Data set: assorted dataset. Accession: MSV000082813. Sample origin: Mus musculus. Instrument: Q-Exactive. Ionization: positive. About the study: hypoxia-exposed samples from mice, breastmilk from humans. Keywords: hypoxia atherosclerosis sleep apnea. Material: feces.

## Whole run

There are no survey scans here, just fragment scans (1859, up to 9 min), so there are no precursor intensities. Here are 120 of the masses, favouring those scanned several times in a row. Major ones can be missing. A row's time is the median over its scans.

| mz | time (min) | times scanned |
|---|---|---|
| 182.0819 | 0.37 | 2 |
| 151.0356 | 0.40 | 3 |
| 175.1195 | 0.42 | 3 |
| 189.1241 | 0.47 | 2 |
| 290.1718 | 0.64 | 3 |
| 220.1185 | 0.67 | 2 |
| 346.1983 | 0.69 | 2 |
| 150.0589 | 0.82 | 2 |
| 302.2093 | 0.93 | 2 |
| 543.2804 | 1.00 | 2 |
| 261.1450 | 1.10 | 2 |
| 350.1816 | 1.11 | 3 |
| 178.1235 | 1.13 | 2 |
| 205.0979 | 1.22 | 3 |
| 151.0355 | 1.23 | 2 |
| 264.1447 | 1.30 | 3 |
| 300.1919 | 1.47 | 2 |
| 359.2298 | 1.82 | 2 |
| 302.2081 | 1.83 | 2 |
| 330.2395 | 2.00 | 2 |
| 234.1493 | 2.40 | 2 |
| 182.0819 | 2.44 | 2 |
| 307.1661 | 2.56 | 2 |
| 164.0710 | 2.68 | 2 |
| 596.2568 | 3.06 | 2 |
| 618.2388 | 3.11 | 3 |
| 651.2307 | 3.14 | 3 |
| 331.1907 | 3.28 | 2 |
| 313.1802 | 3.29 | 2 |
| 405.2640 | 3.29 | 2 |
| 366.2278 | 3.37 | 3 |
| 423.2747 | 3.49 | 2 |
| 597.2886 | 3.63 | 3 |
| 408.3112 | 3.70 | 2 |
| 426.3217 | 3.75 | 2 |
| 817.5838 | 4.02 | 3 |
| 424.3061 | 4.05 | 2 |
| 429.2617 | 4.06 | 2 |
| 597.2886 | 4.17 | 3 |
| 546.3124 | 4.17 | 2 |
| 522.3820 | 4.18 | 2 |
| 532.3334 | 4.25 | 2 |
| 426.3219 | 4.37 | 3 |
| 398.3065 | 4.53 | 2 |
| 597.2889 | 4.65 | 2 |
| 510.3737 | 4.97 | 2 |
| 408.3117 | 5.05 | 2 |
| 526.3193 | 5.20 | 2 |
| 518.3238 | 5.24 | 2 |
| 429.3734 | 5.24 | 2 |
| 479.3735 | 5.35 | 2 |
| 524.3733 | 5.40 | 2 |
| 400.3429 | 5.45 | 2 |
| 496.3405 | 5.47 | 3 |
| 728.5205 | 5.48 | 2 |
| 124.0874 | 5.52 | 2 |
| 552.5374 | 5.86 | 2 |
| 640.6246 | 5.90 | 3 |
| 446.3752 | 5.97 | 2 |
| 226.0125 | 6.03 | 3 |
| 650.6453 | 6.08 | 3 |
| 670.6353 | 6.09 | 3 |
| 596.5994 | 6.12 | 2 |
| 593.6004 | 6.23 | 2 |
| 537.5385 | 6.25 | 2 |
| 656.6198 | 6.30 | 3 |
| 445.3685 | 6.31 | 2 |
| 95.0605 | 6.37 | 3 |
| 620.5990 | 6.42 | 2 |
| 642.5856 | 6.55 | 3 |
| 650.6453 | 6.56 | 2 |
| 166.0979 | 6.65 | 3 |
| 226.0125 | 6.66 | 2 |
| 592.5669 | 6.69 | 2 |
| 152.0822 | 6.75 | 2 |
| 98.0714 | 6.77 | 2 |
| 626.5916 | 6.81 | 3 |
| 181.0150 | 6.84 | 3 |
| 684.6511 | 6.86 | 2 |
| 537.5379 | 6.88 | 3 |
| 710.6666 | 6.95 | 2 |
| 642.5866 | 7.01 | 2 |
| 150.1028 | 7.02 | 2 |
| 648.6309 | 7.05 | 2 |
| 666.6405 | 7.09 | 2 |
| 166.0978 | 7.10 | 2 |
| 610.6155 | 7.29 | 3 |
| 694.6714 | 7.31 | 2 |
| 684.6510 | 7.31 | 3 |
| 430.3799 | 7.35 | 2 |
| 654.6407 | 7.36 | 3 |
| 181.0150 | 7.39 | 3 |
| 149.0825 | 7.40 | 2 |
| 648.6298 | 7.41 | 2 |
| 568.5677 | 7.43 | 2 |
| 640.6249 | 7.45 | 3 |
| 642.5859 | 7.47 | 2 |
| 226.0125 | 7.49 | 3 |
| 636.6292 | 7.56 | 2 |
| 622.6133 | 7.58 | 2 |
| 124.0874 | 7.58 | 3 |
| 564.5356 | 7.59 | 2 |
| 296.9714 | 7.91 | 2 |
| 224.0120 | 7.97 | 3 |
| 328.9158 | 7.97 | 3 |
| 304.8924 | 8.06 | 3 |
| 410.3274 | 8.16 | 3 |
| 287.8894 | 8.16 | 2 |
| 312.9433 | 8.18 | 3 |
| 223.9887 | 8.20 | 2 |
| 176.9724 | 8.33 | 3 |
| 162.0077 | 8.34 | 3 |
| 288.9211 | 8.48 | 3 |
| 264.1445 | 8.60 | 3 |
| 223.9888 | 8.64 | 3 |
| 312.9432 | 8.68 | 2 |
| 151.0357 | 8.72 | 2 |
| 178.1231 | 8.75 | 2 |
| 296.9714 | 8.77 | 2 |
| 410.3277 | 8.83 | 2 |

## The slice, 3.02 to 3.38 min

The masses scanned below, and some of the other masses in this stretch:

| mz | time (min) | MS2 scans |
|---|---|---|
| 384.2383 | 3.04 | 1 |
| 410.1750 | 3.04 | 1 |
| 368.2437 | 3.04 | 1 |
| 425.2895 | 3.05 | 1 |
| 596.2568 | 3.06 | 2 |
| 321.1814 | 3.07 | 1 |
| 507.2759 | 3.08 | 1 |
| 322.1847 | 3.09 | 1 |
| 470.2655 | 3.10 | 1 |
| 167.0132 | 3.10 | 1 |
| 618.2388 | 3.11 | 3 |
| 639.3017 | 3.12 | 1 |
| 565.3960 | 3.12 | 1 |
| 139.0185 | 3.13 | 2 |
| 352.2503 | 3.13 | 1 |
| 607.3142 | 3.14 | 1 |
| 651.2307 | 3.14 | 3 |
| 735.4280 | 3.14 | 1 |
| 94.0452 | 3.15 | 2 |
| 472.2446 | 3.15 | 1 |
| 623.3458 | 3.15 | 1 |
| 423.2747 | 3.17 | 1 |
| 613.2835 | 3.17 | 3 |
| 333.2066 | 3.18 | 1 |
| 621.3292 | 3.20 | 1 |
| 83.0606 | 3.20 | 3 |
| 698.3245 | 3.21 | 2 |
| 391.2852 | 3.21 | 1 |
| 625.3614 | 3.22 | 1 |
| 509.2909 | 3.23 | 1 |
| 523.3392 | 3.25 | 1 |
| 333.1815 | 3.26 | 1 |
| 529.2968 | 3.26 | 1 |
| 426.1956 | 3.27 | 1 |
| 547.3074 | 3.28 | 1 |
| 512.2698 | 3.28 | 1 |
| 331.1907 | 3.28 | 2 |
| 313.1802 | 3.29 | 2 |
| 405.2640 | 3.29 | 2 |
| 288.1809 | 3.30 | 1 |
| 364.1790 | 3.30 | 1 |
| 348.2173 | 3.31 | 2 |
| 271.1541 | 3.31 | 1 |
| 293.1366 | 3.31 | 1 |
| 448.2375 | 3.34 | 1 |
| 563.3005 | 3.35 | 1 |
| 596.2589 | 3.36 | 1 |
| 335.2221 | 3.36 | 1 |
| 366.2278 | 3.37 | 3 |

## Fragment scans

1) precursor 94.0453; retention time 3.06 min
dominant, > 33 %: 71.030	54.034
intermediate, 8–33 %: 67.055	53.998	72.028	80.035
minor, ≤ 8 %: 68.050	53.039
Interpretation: Unassigned.

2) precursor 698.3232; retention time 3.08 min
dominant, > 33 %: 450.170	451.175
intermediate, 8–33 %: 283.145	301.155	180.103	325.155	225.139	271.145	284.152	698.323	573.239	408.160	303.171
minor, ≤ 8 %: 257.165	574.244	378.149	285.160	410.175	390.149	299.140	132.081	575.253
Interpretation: Ion C35H48N5O8S+, likely [M+H]+ of C35H47N5O8S; structure open. Estimated probability 0.85.
Peaks:
  132.081 C9H10N+
  180.103 C10H14NO2+
  257.165 C16H21N2O+
  303.171 C17H23N2O3+
  390.149 C19H24N3O4S+
  408.160 C19H26N3O5S+
  450.170 C21H28N3O6S+
  573.239 C28H37N4O7S+ (C7H11NO lost)
  574.244 C33H36NO8+
  698.323 C35H48N5O8S+ (precursor)

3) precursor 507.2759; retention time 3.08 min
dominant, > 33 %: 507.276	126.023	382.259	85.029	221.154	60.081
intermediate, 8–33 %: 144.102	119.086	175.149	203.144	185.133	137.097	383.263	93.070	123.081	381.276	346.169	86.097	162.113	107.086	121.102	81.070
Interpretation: Ion C23H43N2O8S+, likely [M+H]+ of C23H42N2O8S; structure open. Estimated probability 0.78.
Possible structures for C23H42N2O8S [M+H]+ (probability):
  C[N+](C)(C)CC(CC(=O)[O-])OC(=O)CCCCCCCC=CCCCC(=O)NCCS(=O)(=O)O (in silico), p=11%
  none of these, p=89%
Peaks:
  60.081 C3H10N+
  81.070 C6H9+
  85.029 C4H5O2+
  86.097 C5H12N+
  93.070 C7H9+
  107.086 C8H11+
  119.086 C9H11+
  121.102 C9H13+
  123.081 C8H11O+
  126.023 C2H8NO3S+
  137.097 C9H13O+
  144.102 C7H14NO2+
  162.113 C7H16NO3+
  175.149 C13H19+
  185.133 C14H17+
  203.144 C14H19O+
  221.154 C14H21O2+
  346.169 C16H28NO5S+ (C7H15NO3 lost)
  381.276 C21H37N2O4+ (C2H6O4S lost)
  382.259 C21H36NO5+ (C2H7NO3S lost)
  507.276 C23H43N2O8S+ (precursor)

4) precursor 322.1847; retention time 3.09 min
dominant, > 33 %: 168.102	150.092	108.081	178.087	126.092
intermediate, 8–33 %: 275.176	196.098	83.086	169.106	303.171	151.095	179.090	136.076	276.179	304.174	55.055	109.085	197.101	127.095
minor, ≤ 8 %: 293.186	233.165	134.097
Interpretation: Ion C17H25N2O4+, likely [M+H]+ of C17H24N2O4; structure open. What was isolated is the M+1 isotope of that ion. Estimated probability 0.81.

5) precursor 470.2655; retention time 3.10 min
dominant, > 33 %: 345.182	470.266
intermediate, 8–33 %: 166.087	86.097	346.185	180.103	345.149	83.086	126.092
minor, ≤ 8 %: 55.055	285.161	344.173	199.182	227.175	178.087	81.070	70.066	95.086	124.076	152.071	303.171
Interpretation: Fragments with one fitting formula: 126.092 C7H12NO+, 86.097 C5H12N+, 83.086 C6H11+, 55.055 C4H7+. Tentative formulas, best first: C26H36N3O5+ 0.48.

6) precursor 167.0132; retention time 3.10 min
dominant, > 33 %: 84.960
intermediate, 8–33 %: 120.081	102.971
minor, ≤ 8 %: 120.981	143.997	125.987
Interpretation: Likely calcium adduct ion: CaC5H7N2O2+. Estimated probability 0.86.

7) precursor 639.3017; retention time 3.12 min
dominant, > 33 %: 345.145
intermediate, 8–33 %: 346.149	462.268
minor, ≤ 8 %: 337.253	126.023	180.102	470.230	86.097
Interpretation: Ion formula probably C33H43N4O9+. Estimated probability 0.59.
Peaks:
  86.097 C5H12N+
  180.102 C10H14NO2+
  337.253 C24H33O+
  345.145 C18H21N2O5+
  470.230 C25H32N3O6+ (C8H11NO3 lost)

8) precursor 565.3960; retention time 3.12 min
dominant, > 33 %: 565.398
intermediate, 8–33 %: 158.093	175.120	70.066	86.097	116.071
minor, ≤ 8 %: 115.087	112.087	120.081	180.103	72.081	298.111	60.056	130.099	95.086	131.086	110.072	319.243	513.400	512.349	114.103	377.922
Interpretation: [M+H]+ of C30H52N4O6; a weak lead is Arg-CA, CC(CCC(=O)NC(CCCNC(=N)N)C(=O)O)C1CCC2C3C(O)CC4CC(O)CCC4(C)C3CC(O)C12C or something close to it. Estimated probability 0.62.
Peaks:
  70.066 C4H8N+
  72.081 C4H10N+
  86.097 C5H12N+
  95.086 C7H11+
  110.072 C5H8N3+
  112.087 C5H10N3+
  114.103 C5H12N3+
  115.087 C5H11N2O+
  116.071 C5H10NO2+
  120.081 C8H10N+
  130.099 C5H12N3O+
  131.086 C10H11+
  158.093 C6H12N3O2+
  175.120 C6H15N4O2+
  180.103 C10H14NO2+
  512.349 C30H46N3O4+ (2 H2O + NH3 lost)
  565.398 C30H53N4O6+ (precursor)

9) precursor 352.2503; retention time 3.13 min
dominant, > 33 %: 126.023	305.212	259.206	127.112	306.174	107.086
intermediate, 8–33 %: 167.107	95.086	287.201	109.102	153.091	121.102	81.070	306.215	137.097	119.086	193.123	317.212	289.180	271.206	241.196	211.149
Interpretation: Ion C20H34NO4+, likely [M+NH4]+ of C20H30O4; structure open. Estimated probability 0.93.
Possible structures for C20H30O4 [M+NH4]+ (probability):
  9,13-Epidioxy-8(14)-abieten-18-oic acid, CC(C)C12C=C3CCC4C(C)(C(=O)O)CCCC4(C)C3(CC1)OO2, p=14%
  none of these, p=86%
Peaks:
  81.070 C6H9+
  95.086 C7H11+
  107.086 C8H11+
  109.102 C8H13+
  119.086 C9H11+
  121.102 C9H13+
  127.112 C8H15O+
  137.097 C9H13O+
  153.091 C9H13O2+ (C11H21NO2 lost)
  167.107 C10H15O2+ (C10H19NO2 lost)
  193.123 C12H17O2+ (C8H17NO2 lost)
  241.196 C18H25+
  259.206 C18H27O+ (C2H7NO3 lost)
  271.206 C19H27O+
  287.201 C19H27O2+
  289.180 C18H25O3+
  305.212 C19H29O3+ (CH5NO lost)
  317.212 C20H29O3+ (H2O + NH3 lost)

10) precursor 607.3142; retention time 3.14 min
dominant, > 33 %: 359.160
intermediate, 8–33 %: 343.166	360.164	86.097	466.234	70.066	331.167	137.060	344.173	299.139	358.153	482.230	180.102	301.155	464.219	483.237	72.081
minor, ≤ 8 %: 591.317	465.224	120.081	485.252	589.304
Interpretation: Ion C33H43N4O7+, likely [M+H]+ of C33H42N4O7; structure open. Estimated probability 0.77.
Peaks:
  70.066 C4H8N+
  72.081 C4H10N+
  86.097 C5H12N+
  120.081 C8H10N+
  137.060 C8H9O2+
  180.102 C10H14NO2+
  299.139 C17H19N2O3+
  301.155 C17H21N2O3+
  331.167 C18H23N2O4+
  343.166 C19H23N2O4+
  344.173 C16H26NO7+
  358.153 C19H22N2O5+•
  359.160 C19H23N2O5+
  464.219 C26H30N3O5+ (C7H13NO2 lost)
  466.234 C26H32N3O5+ (C7H11NO2 lost)
  482.230 C26H32N3O6+ (C7H11NO lost)
  589.304 C33H41N4O6+ (H2O lost)

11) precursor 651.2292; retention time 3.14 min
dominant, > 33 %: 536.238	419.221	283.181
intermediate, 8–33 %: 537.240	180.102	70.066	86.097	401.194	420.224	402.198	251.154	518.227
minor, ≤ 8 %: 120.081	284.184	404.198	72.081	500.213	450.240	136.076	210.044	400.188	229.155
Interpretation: Fragments with one fitting formula: 120.081 C8H10N+, 86.097 C5H12N+, 72.081 C4H10N+, 70.066 C4H8N+.

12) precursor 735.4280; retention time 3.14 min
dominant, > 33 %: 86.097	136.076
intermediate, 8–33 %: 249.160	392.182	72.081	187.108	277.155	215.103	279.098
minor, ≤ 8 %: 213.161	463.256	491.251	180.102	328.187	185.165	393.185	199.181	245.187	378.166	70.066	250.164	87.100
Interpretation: Ion C36H59N6O10+, likely [M+H]+ of C36H58N6O10; structure open. Estimated probability 0.94.
Peaks:
  70.066 C4H8N+
  72.081 C4H10N+
  86.097 C5H12N+
  136.076 C8H10NO+
  180.102 C10H14NO2+
  185.165 C10H21N2O+
  187.108 C8H15N2O3+
  199.181 C11H23N2O+
  213.161 C11H21N2O2+
  215.103 C9H15N2O4+
  245.187 C12H25N2O3+
  249.160 C14H21N2O2+
  277.155 C15H21N2O3+
  279.098 C13H15N2O5+
  328.187 C15H26N3O5+
  392.182 C19H26N3O6+
  491.251 C24H35N4O7+

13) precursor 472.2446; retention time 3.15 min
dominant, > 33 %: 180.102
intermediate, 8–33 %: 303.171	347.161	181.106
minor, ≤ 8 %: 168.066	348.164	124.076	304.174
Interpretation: Fragments with one fitting formula: 168.066 C8H10NO3+, 124.076 C7H10NO+.

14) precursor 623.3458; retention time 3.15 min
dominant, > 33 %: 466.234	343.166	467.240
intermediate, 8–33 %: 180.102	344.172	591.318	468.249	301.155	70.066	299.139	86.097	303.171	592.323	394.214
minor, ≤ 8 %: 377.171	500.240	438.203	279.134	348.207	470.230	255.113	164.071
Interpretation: Ion formula probably C34H47N4O7+. Estimated probability 0.66.
Peaks:
  70.066 C4H8N+
  86.097 C5H12N+
  164.071 C9H10NO2+
  180.102 C10H14NO2+
  255.113 C15H15N2O2+
  279.134 C14H19N2O4+
  299.139 C17H19N2O3+
  301.155 C17H21N2O3+
  303.171 C17H23N2O3+
  343.166 C19H23N2O4+
  344.172 C16H26NO7+
  348.207 C22H26N3O+
  377.171 C19H25N2O6+
  394.214 C23H28N3O3+
  438.203 C24H28N3O5+ (C10H19NO2 lost)
  466.234 C26H32N3O5+ (C8H15NO2 lost)
  470.230 C25H32N3O6+ (C9H15NO lost)
  500.240 C26H34N3O7+ (C8H13N lost)
  591.318 C33H43N4O6+ (CH4O lost)

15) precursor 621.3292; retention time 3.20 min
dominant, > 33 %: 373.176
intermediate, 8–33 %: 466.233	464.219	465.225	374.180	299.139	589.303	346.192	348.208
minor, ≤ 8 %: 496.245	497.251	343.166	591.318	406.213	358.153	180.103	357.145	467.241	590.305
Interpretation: Ion formula probably C34H45N4O7+. Estimated probability 0.74.
Peaks:
  180.103 C10H14NO2+
  299.139 C17H19N2O3+
  343.166 C19H23N2O4+
  346.192 C22H24N3O+
  348.208 C22H26N3O+
  357.145 C19H21N2O5+
  373.176 C20H25N2O5+
  406.213 C24H28N3O3+
  464.219 C26H30N3O5+ (C8H15NO2 lost)
  465.225 C26H31N3O5+•
  466.233 C26H32N3O5+ (C8H13NO2 lost)
  496.245 C27H34N3O6+ (C7H11NO lost)
  589.303 C33H41N4O6+ (CH4O lost)
  591.318 C33H43N4O6+ (CH2O lost)

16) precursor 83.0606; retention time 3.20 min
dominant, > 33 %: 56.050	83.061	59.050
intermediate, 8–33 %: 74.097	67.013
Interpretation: [M+H]+ of C4H6N2; best candidate, uncertain: Fomepizole, Cc1cn[nH]c1. Estimated probability 0.56.
Possible structures for C4H6N2 [M+H]+ (probability):
  Fomepizole, Cc1cn[nH]c1, p=56%
  4-methylimidazole, Cc1cnc[nH]1, p=7%
  1-Methylimidazole, Cn1ccnc1, p=4%
  none of these, p=33%
Peaks:
  56.050 C3H6N+ (HCN lost)
  83.061 C4H7N2+ (precursor)

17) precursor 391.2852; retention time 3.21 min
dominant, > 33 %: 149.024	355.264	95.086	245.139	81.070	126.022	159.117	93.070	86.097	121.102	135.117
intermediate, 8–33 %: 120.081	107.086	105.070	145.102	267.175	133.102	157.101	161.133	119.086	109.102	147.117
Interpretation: Mass differences fit 2 H2O to 355.264. Fragments with one fitting formula: 161.133 C12H17+, 159.117 C12H15+, 157.101 C12H13+, 147.117 C11H15+, 145.102 C11H13+, 135.117 C10H15+, 133.102 C10H13+, 121.102 C9H13+, 120.081 C8H10N+, 119.086 C9H11+, 109.102 C8H13+, 107.086 C8H11+, 105.070 C8H9+, 95.086 C7H11+, 93.070 C7H9+, 86.097 C5H12N+, 81.070 C6H9+.

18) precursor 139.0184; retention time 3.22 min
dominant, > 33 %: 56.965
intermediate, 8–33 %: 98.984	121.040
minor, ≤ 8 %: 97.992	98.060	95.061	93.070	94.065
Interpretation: Reads as inorganic or metal-containing ion. A better scan would help confirm this. Estimated probability 0.78.

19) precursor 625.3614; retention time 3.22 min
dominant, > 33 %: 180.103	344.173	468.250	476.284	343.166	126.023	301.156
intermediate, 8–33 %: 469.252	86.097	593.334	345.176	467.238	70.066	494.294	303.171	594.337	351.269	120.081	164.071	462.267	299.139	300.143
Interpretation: Ion C34H49N4O7+, likely [M+H]+ of C34H48N4O7; structure open. A better scan would help confirm this. Estimated probability 0.90.
Peaks:
  70.066 C4H8N+
  86.097 C5H12N+
  120.081 C8H10N+
  164.071 C9H10NO2+
  180.103 C10H14NO2+
  299.139 C17H19N2O3+
  300.143 C12H20N4O5+•
  301.156 C17H21N2O3+
  303.171 C17H23N2O3+
  343.166 C19H23N2O4+
  344.173 C19H24N2O4+•
  351.269 C25H35O+
  462.267 C29H36NO4+ (C5H13N3O3 lost)
  468.250 C26H34N3O5+ (C8H15NO2 lost)
  476.284 C33H36N2O+•
  494.294 C33H38N2O2+•
  593.334 C33H45N4O6+ (CH4O lost)

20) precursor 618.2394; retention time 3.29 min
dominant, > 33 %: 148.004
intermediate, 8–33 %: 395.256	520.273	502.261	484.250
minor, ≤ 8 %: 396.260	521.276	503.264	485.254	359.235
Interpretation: [M+Na]+ of C26H45NO10S2; a weak lead is 3-Sulfocholyltaurine, CC(CCC(=O)NCCS(=O)(=O)O)C1CCC2C3C(O)CC4CC(OS(=O)(=O)O)CCC4(C)C3CC(O)C12C or something close to it. Estimated probability 0.52. Likely class: Steroids and steroid derivatives.
Possible structures for C26H45NO10S2 [M+Na]+ (probability):
  3-Sulfocholyltaurine, CC(CCC(=O)NCCS(=O)(=O)O)C1CCC2C3C(O)CC4CC(OS(=O)(=O)O)CCC4(C)C3CC(O)C12C, p=14%
  CC(CCC(=O)NCCS(=O)(=O)O)C1CCC2C3C(OS(=O)(=O)O)CC4CC(O)CCC4(C)C3CC(O)C12C, p=9%
  CC(CCC(=O)NCCS(=O)(=O)O)C1CCC2C3C(OS(=O)(=O)O)C(O)C4CC(O)CCC4(C)C3CCC12C, p=7%
  none of these, p=70%
Peaks:
  148.004 C2H7NNaO3S+
  502.261 C25H42O8S+•
  520.273 C26H43NNaO6S+ (H2O4S lost)

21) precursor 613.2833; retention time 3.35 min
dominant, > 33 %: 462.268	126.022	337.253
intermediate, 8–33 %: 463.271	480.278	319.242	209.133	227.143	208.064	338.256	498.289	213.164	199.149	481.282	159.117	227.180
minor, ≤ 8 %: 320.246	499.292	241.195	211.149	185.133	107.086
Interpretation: [M+NH4]+ of C26H45NO10S2; a weak lead is 3-Sulfocholyltaurine, CC(CCC(=O)NCCS(=O)(=O)O)C1CCC2C3C(O)CC4CC(OS(=O)(=O)O)CCC4(C)C3CC(O)C12C or something close to it. Estimated probability 0.52. Likely class: Steroids and steroid derivatives.
Possible structures for C26H45NO10S2 [M+NH4]+ (probability):
  3-Sulfocholyltaurine, CC(CCC(=O)NCCS(=O)(=O)O)C1CCC2C3C(O)CC4CC(OS(=O)(=O)O)CCC4(C)C3CC(O)C12C, p=28%
  CC(CCC(=O)NCCS(=O)(=O)O)C1CCC2C3C(OS(=O)(=O)O)CC4CC(O)CCC4(C)C3CC(O)C12C, p=14%
  CC(CCC(=O)NCCS(=O)(=O)O)C1CCC2C3C(O)CC4CC(O)CCC4(C)C3CC(OS(=O)(=O)O)C12C (in silico), p=3%
  none of these, p=55%
Peaks:
  107.086 C8H11+
  126.022 C2H8NO3S+
  159.117 C12H15+
  185.133 C14H17+
  199.149 C15H19+
  208.064 C7H14NO4S+
  211.149 C16H19+
  213.164 C16H21+
  227.143 C16H19O+
  227.180 C17H23+
  241.195 C18H25+

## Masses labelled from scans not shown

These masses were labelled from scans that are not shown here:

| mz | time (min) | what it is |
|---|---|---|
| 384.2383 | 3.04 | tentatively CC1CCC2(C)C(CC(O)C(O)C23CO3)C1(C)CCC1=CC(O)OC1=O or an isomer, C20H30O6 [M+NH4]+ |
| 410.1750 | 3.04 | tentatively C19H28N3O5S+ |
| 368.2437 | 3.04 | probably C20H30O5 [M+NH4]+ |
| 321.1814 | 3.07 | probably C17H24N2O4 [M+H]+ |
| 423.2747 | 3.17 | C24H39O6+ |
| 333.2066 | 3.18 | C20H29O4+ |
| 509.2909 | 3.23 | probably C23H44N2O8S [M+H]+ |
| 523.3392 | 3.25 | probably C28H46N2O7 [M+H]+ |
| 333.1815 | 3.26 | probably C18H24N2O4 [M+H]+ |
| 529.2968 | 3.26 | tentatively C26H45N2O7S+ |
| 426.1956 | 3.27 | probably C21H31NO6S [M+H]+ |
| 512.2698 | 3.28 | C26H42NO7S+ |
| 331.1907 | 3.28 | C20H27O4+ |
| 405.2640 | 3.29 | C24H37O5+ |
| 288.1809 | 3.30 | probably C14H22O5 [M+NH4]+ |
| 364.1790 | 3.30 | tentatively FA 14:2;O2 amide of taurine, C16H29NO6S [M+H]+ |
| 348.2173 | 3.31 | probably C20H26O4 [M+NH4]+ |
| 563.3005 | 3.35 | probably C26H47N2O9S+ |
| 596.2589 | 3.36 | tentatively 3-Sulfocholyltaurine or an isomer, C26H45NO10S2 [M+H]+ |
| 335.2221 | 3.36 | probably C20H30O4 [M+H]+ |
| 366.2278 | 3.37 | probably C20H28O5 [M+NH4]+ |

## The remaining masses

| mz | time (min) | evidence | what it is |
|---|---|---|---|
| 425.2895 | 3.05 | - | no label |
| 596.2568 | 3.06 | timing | probably [M+H]+ of the molecule that gives 618.2388 (tentatively 3-Sulfocholyltaurine or an isomer) |
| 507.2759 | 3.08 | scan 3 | probably C23H42N2O8S [M+H]+ |
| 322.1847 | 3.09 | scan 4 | perhaps an isotope peak of C17H25N2O4+ |
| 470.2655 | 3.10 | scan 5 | no label |
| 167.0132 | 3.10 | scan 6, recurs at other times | probably a calcium adduct ion (perhaps background, or a peak's tail) |
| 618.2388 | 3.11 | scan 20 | tentatively 3-Sulfocholyltaurine or an isomer, C26H45NO10S2 [M+Na]+ |
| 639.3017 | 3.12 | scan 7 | tentatively C33H43N4O9+ |
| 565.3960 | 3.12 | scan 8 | tentatively Arg-CA or an isomer, C30H52N4O6 [M+H]+ |
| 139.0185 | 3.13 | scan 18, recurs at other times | probably an inorganic or metal-containing ion (perhaps background, or a peak's tail) |
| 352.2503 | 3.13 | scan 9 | probably C20H30O4 [M+NH4]+ |
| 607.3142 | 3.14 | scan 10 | probably C33H42N4O7 [M+H]+ |
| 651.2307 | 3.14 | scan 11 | no label |
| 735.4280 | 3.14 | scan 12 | probably C36H58N6O10 [M+H]+ |
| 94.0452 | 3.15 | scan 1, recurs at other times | no label (perhaps background, or a peak's tail) |
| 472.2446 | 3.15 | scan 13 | no label |
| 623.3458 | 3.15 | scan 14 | tentatively C34H47N4O7+ |
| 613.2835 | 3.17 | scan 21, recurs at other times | tentatively 3-Sulfocholyltaurine or an isomer, C26H45NO10S2 [M+NH4]+ (perhaps background, or a peak's tail) |
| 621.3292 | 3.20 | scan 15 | tentatively C34H45N4O7+ |
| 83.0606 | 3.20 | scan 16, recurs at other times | tentatively Fomepizole, C4H6N2 [M+H]+ (perhaps background, or a peak's tail) |
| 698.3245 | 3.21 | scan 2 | probably C35H47N5O8S [M+H]+ |
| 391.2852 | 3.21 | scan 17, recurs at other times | no label (perhaps background, or a peak's tail) |
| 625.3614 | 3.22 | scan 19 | probably C34H48N4O7 [M+H]+ |
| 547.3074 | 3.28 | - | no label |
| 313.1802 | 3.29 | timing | probably [M+H-2H2O]+ of the molecule that gives 366.2278 (C20H28O5) |
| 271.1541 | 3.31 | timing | probably [M+H]+ of the molecule that gives 288.1809 (C14H22O5) |
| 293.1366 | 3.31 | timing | probably [M+Na]+ of the molecule that gives 288.1809 (C14H22O5) |
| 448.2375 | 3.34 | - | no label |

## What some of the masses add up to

- At 3.11 min, 2 masses probably come from one molecule, tentatively 3-Sulfocholyltaurine or an isomer (C26H45NO10S2): 618.2388 [M+Na]+ and 596.2568 [M+H]+.
- At 3.30 min, 3 masses probably come from one molecule, C14H22O5: 288.1809 [M+NH4]+, 271.1541 [M+H]+ and 293.1366 [M+Na]+.
- At 3.37 min, 2 masses probably come from one molecule, C20H28O5: 366.2278 [M+NH4]+ and 313.1802 [M+H-2H2O]+.